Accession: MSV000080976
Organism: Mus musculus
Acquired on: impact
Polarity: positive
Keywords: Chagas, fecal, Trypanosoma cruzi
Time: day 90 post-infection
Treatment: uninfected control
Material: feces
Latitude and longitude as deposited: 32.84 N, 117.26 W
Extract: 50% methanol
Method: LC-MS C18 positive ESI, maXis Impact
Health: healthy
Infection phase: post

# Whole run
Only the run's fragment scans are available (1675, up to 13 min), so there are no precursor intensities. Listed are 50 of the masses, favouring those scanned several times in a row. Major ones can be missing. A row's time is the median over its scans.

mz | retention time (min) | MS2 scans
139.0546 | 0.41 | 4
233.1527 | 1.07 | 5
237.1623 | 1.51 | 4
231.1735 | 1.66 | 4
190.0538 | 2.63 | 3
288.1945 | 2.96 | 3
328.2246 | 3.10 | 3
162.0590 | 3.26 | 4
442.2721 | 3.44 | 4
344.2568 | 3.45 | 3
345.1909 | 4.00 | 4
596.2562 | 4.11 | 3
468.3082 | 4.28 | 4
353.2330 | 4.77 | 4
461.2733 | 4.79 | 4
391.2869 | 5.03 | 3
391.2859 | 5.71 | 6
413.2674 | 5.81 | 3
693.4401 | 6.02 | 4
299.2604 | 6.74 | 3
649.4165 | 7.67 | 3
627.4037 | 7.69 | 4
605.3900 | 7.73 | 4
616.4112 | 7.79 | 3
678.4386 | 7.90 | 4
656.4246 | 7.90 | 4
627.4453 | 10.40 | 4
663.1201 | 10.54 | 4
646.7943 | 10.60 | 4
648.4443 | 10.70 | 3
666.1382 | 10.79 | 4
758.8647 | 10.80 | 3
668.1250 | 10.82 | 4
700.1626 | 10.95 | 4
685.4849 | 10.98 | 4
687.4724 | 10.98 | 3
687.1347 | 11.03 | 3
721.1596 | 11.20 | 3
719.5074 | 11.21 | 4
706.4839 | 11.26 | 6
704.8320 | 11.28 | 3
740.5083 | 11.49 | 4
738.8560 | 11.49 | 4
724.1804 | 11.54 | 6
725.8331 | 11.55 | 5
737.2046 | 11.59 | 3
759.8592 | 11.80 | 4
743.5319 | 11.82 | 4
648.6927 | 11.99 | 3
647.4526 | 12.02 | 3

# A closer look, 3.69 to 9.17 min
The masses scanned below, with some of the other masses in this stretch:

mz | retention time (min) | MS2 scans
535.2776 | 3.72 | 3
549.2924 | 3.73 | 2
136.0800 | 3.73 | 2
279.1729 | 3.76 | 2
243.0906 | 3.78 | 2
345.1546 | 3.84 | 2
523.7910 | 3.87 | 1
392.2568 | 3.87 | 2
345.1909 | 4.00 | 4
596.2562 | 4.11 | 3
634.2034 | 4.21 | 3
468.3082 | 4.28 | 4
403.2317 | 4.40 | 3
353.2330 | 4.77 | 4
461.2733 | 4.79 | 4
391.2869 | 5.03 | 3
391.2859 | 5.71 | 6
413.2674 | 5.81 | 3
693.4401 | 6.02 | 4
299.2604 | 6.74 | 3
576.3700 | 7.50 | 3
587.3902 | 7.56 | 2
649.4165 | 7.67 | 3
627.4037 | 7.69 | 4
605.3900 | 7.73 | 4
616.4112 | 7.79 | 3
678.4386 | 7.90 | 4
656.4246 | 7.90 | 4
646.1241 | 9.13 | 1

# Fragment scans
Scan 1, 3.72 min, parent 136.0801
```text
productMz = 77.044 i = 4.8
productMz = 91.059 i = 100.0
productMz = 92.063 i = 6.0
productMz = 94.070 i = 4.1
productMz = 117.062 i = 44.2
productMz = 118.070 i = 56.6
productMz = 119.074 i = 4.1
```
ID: Formula candidates: C5H14NOS+ 0.62. The first would be C5H13NOS as [M+H]+. Losses from the precursor: H2O to 118.070, CH3NO to 91.059.

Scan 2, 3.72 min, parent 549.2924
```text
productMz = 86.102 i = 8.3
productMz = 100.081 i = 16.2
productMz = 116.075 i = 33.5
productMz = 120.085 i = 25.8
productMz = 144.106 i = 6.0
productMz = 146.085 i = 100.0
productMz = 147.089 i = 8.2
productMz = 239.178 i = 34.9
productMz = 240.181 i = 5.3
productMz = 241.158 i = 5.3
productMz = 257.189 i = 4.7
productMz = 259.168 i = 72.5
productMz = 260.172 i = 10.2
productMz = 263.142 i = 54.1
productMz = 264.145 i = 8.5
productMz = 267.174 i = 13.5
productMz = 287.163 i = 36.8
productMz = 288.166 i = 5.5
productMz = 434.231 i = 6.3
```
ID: Tentative composition C27H41N4O8+. Estimated probability 0.63.

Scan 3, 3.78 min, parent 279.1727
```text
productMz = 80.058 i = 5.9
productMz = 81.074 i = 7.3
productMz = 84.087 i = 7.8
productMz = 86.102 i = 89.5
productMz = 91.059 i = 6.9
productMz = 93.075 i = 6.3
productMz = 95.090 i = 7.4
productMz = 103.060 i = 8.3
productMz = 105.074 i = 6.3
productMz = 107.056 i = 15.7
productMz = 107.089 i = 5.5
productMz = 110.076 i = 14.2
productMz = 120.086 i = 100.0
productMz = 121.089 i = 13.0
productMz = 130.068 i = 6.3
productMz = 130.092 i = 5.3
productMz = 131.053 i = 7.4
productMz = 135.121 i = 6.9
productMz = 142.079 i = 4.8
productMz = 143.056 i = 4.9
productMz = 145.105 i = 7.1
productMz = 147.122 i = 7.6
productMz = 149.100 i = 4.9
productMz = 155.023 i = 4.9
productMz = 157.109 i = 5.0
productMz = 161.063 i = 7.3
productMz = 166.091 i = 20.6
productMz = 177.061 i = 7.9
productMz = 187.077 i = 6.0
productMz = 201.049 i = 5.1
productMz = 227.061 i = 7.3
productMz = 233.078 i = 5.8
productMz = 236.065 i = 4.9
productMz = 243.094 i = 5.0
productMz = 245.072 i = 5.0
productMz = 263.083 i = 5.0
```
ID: Tentative composition C15H23N2O3+. A better scan would help confirm this. Some main peaks are unassigned, so the spectrum may be mixed.

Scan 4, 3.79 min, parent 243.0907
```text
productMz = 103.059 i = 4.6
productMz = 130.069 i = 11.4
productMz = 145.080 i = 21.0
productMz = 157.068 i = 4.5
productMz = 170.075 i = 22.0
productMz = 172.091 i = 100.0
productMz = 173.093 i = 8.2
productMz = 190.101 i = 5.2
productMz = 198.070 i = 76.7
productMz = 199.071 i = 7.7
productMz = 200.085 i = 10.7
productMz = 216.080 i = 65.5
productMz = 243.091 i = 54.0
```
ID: Tentative composition C12H11N4O2+. A better scan would help confirm this. Some main peaks are unassigned, so the spectrum may be mixed.

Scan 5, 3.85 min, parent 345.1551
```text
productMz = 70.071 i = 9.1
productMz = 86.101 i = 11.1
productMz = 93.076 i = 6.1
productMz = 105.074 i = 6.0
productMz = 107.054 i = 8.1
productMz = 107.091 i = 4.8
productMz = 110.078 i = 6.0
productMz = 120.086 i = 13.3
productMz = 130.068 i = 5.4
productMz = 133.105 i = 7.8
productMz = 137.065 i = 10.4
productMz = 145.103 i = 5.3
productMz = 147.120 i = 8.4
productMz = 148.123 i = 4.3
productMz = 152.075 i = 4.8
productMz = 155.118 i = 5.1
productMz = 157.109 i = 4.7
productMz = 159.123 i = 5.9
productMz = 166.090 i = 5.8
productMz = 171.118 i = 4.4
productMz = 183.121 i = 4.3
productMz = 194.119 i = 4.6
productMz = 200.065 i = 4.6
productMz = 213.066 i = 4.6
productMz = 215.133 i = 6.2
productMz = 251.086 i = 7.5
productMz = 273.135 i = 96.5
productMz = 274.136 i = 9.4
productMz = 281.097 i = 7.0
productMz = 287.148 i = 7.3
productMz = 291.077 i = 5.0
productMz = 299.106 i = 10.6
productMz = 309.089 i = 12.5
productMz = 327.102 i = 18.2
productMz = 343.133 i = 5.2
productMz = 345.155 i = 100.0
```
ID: Tentative composition C14H26NaO8+. This spectrum alone may not be enough to confirm it. Estimated probability 0.52.

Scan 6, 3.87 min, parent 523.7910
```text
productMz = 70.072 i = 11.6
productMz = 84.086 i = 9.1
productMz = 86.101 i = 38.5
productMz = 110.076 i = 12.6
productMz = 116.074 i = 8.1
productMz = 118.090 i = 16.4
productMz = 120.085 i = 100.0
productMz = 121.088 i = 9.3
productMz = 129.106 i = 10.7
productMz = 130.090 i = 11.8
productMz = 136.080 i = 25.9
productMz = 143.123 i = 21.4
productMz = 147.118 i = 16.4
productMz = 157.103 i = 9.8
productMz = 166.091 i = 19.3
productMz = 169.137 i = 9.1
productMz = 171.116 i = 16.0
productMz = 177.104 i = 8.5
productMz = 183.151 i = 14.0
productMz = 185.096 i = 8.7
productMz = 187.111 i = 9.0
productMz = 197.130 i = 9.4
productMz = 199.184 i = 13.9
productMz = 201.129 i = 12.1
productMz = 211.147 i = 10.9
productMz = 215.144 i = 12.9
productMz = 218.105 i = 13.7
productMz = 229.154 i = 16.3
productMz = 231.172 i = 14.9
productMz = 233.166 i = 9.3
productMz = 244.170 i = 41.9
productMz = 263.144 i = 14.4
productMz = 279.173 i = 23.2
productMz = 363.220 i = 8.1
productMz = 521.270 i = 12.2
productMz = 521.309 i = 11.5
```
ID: Not annotated.

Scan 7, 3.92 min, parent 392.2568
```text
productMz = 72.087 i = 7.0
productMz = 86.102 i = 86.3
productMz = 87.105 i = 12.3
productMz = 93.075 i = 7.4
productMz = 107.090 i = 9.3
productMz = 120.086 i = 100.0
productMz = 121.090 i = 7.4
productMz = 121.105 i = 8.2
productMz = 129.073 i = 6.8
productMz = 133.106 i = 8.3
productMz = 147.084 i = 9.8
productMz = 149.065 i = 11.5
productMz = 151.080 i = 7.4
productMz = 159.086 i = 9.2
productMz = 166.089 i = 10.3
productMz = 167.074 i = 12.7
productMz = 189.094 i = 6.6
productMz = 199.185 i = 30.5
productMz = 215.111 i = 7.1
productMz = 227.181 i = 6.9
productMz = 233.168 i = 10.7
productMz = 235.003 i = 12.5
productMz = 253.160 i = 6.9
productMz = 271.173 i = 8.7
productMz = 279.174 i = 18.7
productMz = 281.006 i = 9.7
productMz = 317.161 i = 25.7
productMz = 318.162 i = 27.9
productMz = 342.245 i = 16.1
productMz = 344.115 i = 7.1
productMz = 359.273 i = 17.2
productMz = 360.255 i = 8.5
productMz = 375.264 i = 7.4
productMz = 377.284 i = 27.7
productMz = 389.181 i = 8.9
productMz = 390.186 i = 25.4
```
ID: Tentative composition C21H34N3O4+. Some main peaks are unassigned, so the spectrum may be mixed.

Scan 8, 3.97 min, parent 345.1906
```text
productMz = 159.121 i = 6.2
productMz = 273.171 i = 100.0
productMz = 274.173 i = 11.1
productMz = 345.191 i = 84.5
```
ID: Tentative composition C21H29O2S+. A better scan would help confirm this. Estimated probability 0.71.
Chance of each structure for C21H28O2S [M+H]+:
  CC(=O)C1CCC2C3CC4SCC5(CCC(=O)C=C45)C3CCC12C, p=25%
  CC(=O)C1CCC2C3CC4=C5CC(=O)CCC5(CS4)C3CCC12C, p=5%
  something else, p=70%

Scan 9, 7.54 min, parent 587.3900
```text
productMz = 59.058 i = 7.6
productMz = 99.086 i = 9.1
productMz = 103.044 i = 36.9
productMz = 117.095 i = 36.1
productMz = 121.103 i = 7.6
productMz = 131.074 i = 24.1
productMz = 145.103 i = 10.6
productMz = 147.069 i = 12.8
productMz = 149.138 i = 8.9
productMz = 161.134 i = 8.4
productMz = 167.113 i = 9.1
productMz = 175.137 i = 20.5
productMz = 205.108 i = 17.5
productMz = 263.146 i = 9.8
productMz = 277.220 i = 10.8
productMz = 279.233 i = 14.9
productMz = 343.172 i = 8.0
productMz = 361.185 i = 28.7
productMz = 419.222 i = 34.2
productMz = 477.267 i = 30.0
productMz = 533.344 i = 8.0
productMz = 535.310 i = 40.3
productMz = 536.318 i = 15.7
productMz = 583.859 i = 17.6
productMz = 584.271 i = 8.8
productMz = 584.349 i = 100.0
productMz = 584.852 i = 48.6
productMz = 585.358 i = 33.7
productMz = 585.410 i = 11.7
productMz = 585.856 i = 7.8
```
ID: Not annotated.

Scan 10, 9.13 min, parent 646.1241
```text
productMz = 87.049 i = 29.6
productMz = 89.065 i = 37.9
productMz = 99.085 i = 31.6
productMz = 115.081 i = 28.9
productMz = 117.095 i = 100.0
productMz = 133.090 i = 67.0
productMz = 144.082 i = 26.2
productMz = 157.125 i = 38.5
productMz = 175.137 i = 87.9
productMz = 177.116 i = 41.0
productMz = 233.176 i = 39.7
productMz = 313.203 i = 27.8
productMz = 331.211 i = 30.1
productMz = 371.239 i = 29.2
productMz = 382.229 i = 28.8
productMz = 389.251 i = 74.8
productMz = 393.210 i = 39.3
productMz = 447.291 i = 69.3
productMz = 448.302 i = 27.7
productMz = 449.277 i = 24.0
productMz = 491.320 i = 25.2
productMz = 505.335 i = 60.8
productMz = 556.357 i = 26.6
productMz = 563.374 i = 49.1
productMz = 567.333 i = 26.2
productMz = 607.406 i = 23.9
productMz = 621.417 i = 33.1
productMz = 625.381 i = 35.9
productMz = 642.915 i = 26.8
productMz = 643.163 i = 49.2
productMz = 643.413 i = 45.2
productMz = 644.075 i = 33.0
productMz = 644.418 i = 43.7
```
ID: No annotation.

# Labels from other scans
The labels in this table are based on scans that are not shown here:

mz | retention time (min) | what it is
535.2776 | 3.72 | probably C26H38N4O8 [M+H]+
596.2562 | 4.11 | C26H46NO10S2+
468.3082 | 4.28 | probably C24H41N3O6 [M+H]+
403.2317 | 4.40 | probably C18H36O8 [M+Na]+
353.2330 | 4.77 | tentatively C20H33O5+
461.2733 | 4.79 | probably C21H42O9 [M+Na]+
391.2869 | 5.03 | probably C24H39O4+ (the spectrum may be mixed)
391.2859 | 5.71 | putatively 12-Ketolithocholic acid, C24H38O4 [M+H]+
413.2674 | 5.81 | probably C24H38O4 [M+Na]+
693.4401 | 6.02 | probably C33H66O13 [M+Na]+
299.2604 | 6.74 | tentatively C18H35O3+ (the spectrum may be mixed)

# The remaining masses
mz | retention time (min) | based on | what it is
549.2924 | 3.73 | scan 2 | tentatively C27H41N4O8+
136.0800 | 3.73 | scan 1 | unknown
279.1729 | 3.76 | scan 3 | tentatively C15H23N2O3+ (the spectrum may be mixed)
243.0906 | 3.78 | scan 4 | tentatively C12H11N4O2+ (the spectrum may be mixed)
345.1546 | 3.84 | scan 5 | tentatively C14H26NaO8+
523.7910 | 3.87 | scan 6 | unknown
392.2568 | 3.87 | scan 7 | tentatively C21H34N3O4+ (the spectrum may be mixed)
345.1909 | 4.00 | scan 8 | tentatively C21H29O2S+
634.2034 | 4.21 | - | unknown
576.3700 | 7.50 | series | likely a PEG-type polymer or detergent, in a series with steps of C2H4O
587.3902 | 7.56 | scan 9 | unknown
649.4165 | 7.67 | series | likely a PEG-type polymer or detergent, in a series with steps of C2H4O
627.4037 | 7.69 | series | likely a PEG-type polymer or detergent, in a series with steps of C2H4O
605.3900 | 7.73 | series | likely a PEG-type polymer or detergent, in a series with steps of C2H4O
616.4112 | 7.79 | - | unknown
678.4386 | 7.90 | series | likely a PEG-type polymer or detergent, in a series with steps of C2H4O
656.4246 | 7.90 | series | likely a PEG-type polymer or detergent, in a series with steps of C2H4O
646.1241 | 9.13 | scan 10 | unknown